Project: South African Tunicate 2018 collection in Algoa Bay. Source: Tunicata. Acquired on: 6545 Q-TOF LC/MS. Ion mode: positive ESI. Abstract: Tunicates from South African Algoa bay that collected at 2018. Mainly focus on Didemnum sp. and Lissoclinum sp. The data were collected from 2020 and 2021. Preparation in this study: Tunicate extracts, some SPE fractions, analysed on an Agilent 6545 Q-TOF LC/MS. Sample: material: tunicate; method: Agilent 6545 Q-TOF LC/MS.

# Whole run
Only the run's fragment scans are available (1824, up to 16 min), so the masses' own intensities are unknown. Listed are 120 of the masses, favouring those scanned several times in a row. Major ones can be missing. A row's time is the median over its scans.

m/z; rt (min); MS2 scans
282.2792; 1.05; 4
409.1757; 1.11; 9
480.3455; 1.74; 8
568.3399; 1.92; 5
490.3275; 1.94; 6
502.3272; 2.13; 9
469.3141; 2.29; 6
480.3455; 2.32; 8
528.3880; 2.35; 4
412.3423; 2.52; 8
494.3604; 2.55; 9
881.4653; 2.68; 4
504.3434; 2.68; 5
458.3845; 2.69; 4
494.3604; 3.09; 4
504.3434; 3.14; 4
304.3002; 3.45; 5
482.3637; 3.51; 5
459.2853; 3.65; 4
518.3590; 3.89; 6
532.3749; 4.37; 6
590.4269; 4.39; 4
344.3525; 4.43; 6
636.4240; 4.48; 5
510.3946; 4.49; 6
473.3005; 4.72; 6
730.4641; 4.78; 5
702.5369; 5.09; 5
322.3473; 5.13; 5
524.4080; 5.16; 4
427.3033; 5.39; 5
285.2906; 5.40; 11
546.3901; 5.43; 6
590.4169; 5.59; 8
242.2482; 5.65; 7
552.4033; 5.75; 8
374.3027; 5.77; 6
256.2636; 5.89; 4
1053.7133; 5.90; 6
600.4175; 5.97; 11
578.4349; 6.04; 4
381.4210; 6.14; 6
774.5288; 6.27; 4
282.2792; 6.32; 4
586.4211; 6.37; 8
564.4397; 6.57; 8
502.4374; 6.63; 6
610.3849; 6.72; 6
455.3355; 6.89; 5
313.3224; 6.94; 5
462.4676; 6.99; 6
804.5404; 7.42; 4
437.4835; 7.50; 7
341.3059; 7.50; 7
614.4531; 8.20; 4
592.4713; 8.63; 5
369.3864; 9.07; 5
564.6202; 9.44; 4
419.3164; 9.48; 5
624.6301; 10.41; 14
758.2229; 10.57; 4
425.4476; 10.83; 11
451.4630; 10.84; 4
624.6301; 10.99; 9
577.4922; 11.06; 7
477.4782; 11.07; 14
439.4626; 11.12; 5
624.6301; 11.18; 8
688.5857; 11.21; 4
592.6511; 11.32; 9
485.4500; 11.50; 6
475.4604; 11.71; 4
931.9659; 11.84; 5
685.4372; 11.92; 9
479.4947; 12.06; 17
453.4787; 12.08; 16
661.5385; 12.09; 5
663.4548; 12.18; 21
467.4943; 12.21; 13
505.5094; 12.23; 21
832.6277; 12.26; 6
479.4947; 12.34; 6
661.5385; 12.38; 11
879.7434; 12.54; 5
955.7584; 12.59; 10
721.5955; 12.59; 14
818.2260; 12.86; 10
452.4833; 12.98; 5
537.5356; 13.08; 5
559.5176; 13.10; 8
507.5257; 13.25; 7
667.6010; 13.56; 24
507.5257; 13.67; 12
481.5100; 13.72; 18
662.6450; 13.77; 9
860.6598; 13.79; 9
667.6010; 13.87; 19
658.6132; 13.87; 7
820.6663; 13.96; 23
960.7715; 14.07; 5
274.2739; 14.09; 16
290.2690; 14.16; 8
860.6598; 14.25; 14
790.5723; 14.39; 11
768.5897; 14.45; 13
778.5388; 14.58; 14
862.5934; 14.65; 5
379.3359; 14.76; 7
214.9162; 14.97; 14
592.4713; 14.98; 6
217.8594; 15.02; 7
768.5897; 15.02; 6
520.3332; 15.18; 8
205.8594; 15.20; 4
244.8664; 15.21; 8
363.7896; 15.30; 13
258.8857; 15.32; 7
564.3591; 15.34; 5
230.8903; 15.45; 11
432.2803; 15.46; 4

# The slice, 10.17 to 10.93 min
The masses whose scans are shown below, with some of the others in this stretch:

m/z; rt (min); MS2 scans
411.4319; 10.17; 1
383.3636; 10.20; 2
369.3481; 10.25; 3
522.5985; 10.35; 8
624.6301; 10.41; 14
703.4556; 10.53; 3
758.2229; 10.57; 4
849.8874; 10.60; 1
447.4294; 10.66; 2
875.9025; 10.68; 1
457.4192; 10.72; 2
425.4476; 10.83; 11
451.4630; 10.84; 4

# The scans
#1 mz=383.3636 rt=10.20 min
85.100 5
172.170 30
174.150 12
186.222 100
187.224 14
Tentative formulas, best first: C23H47N2O2+ 0.38. Low-mass fragments fit 172.170 C10H22NO+.

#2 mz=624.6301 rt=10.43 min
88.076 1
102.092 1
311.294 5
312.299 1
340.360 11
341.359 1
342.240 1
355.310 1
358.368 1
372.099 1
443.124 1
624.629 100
The ion is C40H82NO3+. A better scan would help confirm this.

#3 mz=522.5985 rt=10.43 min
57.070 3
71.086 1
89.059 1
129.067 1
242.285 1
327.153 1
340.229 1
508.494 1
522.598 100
The ion is C36H76N+.

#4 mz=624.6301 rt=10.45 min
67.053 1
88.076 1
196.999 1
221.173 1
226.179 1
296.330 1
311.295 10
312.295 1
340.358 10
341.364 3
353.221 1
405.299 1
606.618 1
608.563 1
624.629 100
[M+H]+ of C40H81NO3; a weak lead is 2-[2-hydroxyethyl(octadecyl)amino]ethyl octadecanoate, CCCCCCCCCCCCCCCCCCN(CCO)CCOC(=O)CCCCCCCCCCCCCCCCC or something close to it. Confidence 0.68. Likely class: Fatty Acyls.
Fragment ions: 624.629 C40H82NO3+ precursor; 606.618 C40H80NO2+ (loss of H2O); 340.358 C22H46NO+; 311.295 C20H39O2+; 296.330 C20H42N+; 226.179 C13H24NO2+; 88.076 C4H10NO+; 67.053 C5H7+

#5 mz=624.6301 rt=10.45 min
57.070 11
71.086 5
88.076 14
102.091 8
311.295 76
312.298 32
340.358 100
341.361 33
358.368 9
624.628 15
Likely 2-[2-hydroxyethyl(octadecyl)amino]ethyl octadecanoate, CCCCCCCCCCCCCCCCCCN(CCO)CCOC(=O)CCCCCCCCCCCCCCCCC or a close isomer (C40H81NO3, [M+H]+). Confidence 0.71. Likely class: Fatty Acyls.
Fragment ions: 624.628 C40H82NO3+ precursor; 358.368 C22H48NO2+; 340.358 C22H46NO+; 311.295 C20H39O2+; 102.091 C5H12NO+; 88.076 C4H10NO+; 71.086 C5H11+; 57.070 C4H9+

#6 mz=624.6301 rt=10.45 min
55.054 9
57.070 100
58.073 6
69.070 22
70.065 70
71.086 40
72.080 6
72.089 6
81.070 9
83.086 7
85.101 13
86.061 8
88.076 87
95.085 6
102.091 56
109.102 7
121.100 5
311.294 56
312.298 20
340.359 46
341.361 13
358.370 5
C40H82NO3+; most likely C40H81NO3 as [M+H]+. No structure assigned. Confidence 0.70. Likely class: Fatty Acyls.
Fragment ions: 340.359 C22H46NO+; 311.294 C20H39O2+; 121.100 C9H13+; 109.102 C8H13+; 102.091 C5H12NO+; 95.085 C7H11+; 88.076 C4H10NO+; 86.061 C4H8NO+; 85.101 C6H13+; 83.086 C6H11+; 81.070 C6H9+; 72.080 C4H10N+; 71.086 C5H11+; 70.065 C4H8N+; 69.070 C5H9+; 57.070 C4H9+; 55.054 C4H7+
Candidates for C40H81NO3 [M+H]+, with the chance of each: 2-[2-hydroxyethyl(octadecyl)amino]ethyl octadecanoate, CCCCCCCCCCCCCCCCCCN(CCO)CCOC(=O)CCCCCCCCCCCCCCCCC (0.48); not listed (0.52)

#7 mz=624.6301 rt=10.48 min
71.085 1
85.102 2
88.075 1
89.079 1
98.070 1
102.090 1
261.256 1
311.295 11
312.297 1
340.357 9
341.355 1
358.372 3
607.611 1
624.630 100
[M+H]+ of C40H81NO3; a weak lead is 2-[2-hydroxyethyl(octadecyl)amino]ethyl octadecanoate, CCCCCCCCCCCCCCCCCCN(CCO)CCOC(=O)CCCCCCCCCCCCCCCCC or something close to it. Confidence 0.69. Likely class: Fatty Acyls.
Fragment ions: 624.630 C40H82NO3+ precursor; 340.357 C22H46NO+; 311.295 C20H39O2+; 102.090 C5H12NO+; 85.102 C6H13+; 71.085 C5H11+

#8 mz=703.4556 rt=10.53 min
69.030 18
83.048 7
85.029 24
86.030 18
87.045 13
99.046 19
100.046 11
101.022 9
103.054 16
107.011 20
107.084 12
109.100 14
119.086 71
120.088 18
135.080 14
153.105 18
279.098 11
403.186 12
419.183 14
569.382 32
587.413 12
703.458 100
Best ion formula, uncertain: C42H64NaO7+. Confidence 0.58.
Fragment ions: 703.458 C42H64NaO7+ precursor; 419.183 C24H28NaO5+; 135.080 C9H11O+; 119.086 C9H11+; 109.100 C8H13+; 107.011 C4H4NaO2+; 103.054 C8H7+; 87.045 C4H7O2+; 85.029 C4H5O2+

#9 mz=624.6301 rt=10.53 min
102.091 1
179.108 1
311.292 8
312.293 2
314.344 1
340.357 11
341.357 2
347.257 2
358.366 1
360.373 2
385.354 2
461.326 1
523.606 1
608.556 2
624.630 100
The ion is C40H82NO3+. A better scan would help confirm this.

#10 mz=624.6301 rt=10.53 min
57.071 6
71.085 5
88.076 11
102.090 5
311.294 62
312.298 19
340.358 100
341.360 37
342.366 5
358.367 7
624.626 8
Likely 2-[2-hydroxyethyl(octadecyl)amino]ethyl octadecanoate, CCCCCCCCCCCCCCCCCCN(CCO)CCOC(=O)CCCCCCCCCCCCCCCCC or a close isomer (C40H81NO3, [M+H]+). Confidence 0.71. Likely class: Fatty Acyls.
Fragment ions: 624.626 C40H82NO3+ precursor; 358.367 C22H48NO2+; 340.358 C22H46NO+; 311.294 C20H39O2+; 88.076 C4H10NO+; 71.085 C5H11+; 57.071 C4H9+

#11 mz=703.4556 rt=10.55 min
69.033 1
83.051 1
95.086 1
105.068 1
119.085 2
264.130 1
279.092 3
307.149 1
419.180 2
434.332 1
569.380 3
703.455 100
C42H64NaO7+; most likely C42H64O7 as [M+Na]+. No structure assigned. A better scan would help confirm this. Confidence 0.78.
Fragment ions: 703.455 C42H64NaO7+ precursor; 569.380 C33H54NaO6+; 307.149 C24H19+; 119.085 C9H11+; 95.086 C7H11+; 69.033 C4H5O+
Candidates for C42H64O7 [M+Na]+, with the chance of each: CCCCCCCCCCCCCCCCCC(=O)OCC(O)C1OC(c2ccc(C)c(C)c2)OC2COC(c3ccc(C)c(C)c3)OC21 (0.35); not listed (0.65)

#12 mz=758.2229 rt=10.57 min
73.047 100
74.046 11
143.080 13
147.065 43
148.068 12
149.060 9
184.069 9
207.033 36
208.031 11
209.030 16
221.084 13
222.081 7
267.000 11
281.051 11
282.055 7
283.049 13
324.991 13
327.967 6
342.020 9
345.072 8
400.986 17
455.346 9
Likely siloxane background ion. Confidence 0.95.

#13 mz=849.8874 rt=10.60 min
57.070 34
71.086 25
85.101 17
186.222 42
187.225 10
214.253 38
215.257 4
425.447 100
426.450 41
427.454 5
[2M+H]+ of C27H56N2O; a weak lead is 1-dodecyl-3-tetradecylurea, CCCCCCCCCCCCCCNC(=O)NCCCCCCCCCCCC or something close to it. Confidence 0.61. Likely class: Organic carbonic acids and derivatives. This ion alone may not settle the call.
Fragment ions: 425.447 C27H57N2O+; 214.253 C14H32N+; 186.222 C12H28N+; 85.101 C6H13+; 71.086 C5H11+; 57.070 C4H9+

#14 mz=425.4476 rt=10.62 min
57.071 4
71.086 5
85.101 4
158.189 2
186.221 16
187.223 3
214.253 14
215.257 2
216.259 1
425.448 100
Likely 1-dodecyl-3-tetradecylurea, CCCCCCCCCCCCCCNC(=O)NCCCCCCCCCCCC or a close isomer (C27H56N2O, [M+H]+). Confidence 0.74.
Fragment ions: 425.448 C27H57N2O+ precursor; 214.253 C14H32N+; 186.221 C12H28N+; 158.189 C10H24N+; 85.101 C6H13+; 71.086 C5H11+; 57.071 C4H9+

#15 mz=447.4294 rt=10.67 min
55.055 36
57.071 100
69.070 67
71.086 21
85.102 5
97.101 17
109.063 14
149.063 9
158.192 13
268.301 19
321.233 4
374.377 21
Appears at about the same time as scan 13, and together they fit one molecule, C27H56N2O, as [2M+H]+ there and [M+Na]+ here. [M+Na]+ of C27H56N2O; a weak lead is 1-dodecyl-3-tetradecylurea, CCCCCCCCCCCCCCNC(=O)NCCCCCCCCCCCC or something close to it. Confidence 0.70. Likely class: Organic carbonic acids and derivatives. This ion alone may not settle the call.
Fragment ions: 374.377 C26H48N+; 268.301 C18H38N+; 109.063 C5H10NaO+; 97.101 C7H13+; 85.102 C6H13+; 71.086 C5H11+; 69.070 C5H9+; 57.071 C4H9+; 55.055 C4H7+

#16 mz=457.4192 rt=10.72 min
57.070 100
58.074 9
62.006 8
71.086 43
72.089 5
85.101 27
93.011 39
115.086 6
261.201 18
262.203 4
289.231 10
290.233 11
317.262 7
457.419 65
Low-mass fragments fit 115.086 C5H11N2O+, 85.101 C6H13+, 71.086 C5H11+, 57.070 C4H9+.

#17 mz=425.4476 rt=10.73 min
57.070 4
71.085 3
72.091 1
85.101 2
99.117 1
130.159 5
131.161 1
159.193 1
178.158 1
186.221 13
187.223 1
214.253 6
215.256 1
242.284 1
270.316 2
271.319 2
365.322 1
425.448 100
C27H57N2O+; most likely C27H56N2O as [M+H]+. No structure assigned. Confidence 0.95.
Fragment ions: 425.448 C27H57N2O+ precursor; 270.316 C18H40N+; 242.284 C16H36N+; 214.253 C14H32N+; 186.221 C12H28N+; 178.158 C12H20N+; 130.159 C8H20N+; 99.117 C7H15+; 85.101 C6H13+; 71.085 C5H11+; 57.070 C4H9+
Candidates for C27H56N2O [M+H]+, with the chance of each: 1-dodecyl-3-tetradecylurea, CCCCCCCCCCCCCCNC(=O)NCCCCCCCCCCCC (0.13); 1-octadecyl-3-octylurea, CCCCCCCCCCCCCCCCCCNC(=O)NCCCCCCCC (0.07); not listed (0.80)

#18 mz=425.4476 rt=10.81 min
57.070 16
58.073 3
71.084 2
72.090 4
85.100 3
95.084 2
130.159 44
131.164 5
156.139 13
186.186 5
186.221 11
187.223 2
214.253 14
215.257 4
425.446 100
[M+H]+ of C27H56N2O; a weak lead is 1-dodecyl-3-tetradecylurea, CCCCCCCCCCCCCCNC(=O)NCCCCCCCCCCCC or something close to it. Confidence 0.69. Likely class: Organic carbonic acids and derivatives. A better scan would help confirm this.
Fragment ions: 425.446 C27H57N2O+ precursor; 214.253 C14H32N+; 186.221 C12H28N+; 186.186 C11H24NO+; 156.139 C9H18NO+; 130.159 C8H20N+; 85.100 C6H13+; 57.070 C4H9+

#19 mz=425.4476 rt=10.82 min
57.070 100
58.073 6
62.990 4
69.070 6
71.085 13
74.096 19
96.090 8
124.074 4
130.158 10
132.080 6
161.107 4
Best ion formula, uncertain: C27H57N2O+. Confidence 0.62.
Fragment ions: 130.158 C8H20N+; 74.096 C4H12N+; 71.085 C5H11+; 69.070 C5H9+; 57.070 C4H9+

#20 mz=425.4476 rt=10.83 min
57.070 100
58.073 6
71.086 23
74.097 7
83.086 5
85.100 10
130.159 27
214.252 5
[M+H]+ of C27H56N2O; a weak lead is 1-dodecyl-3-tetradecylurea, CCCCCCCCCCCCCCNC(=O)NCCCCCCCCCCCC or something close to it. Confidence 0.59.
Fragment ions: 214.252 C14H32N+; 130.159 C8H20N+; 85.100 C6H13+; 83.086 C6H11+; 74.097 C4H12N+; 71.086 C5H11+; 57.070 C4H9+

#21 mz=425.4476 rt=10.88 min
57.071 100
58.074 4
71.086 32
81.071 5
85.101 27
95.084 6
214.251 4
[M+H]+ of C27H56N2O; a weak lead is 1-dodecyl-3-tetradecylurea, CCCCCCCCCCCCCCNC(=O)NCCCCCCCCCCCC or something close to it. Confidence 0.61.
Fragment ions: 85.101 C6H13+; 71.086 C5H11+; 57.071 C4H9+

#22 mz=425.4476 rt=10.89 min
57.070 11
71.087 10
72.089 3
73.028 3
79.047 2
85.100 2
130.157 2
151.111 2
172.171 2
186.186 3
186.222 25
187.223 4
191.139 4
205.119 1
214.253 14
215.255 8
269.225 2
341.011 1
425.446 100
[M+H]+ of C27H56N2O; a weak lead is 1-dodecyl-3-tetradecylurea, CCCCCCCCCCCCCCNC(=O)NCCCCCCCCCCCC or something close to it. A better scan would help confirm this. Confidence 0.56.
Fragment ions: 425.446 C27H57N2O+ precursor; 214.253 C14H32N+; 186.222 C12H28N+; 151.111 C10H15O+; 85.100 C6H13+; 57.070 C4H9+

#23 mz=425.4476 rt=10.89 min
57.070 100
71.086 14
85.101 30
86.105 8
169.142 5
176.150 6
[M+H]+ of C27H56N2O; a weak lead is 1-dodecyl-3-tetradecylurea, CCCCCCCCCCCCCCNC(=O)NCCCCCCCCCCCC or something close to it. Confidence 0.60.
Fragment ions: 85.101 C6H13+; 71.086 C5H11+; 57.070 C4H9+

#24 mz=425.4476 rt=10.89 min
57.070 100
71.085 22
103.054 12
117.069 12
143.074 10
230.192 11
Best ion formula, uncertain: C27H57N2O+. Confidence 0.73.
Fragment ions: 71.085 C5H11+; 57.070 C4H9+
Candidates for C27H56N2O [M+H]+, with the chance of each: 1,1-di(tridecyl)urea, CCCCCCCCCCCCCN(CCCCCCCCCCCCC)C(N)=O (0.11); not listed (0.89)

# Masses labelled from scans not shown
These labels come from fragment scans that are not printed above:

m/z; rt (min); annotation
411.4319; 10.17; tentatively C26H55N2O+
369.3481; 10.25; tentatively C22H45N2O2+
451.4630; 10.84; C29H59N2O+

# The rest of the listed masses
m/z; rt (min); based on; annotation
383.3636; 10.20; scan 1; unknown
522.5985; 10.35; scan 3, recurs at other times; probably C36H76N+ (perhaps background, or a peak's tail)
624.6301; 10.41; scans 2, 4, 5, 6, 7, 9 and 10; likely 2-[2-hydroxyethyl(octadecyl)amino]ethyl octadecanoate or an isomer, C40H81NO3 [M+H]+, usually a lab contaminant
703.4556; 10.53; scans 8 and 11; probably C42H64O7 [M+Na]+
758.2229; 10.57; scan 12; probably a siloxane background ion
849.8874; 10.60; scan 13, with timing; probably [2M+H]+ of the molecule that gives 447.4294 (tentatively 1-dodecyl-3-tetradecylurea or an isomer), usually a lab contaminant
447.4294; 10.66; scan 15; tentatively 1-dodecyl-3-tetradecylurea or an isomer, C27H56N2O [M+Na]+, usually a lab contaminant
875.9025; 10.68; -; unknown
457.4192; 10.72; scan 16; unknown
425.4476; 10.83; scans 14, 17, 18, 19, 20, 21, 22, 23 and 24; likely 1-dodecyl-3-tetradecylurea or an isomer, C27H56N2O [M+H]+, usually a lab contaminant

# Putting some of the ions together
- At 10.66 min, 2 masses probably come from one molecule, tentatively 1-dodecyl-3-tetradecylurea or an isomer (C27H56N2O), usually a lab contaminant: 447.4294 [M+Na]+ and 849.8874 [2M+H]+.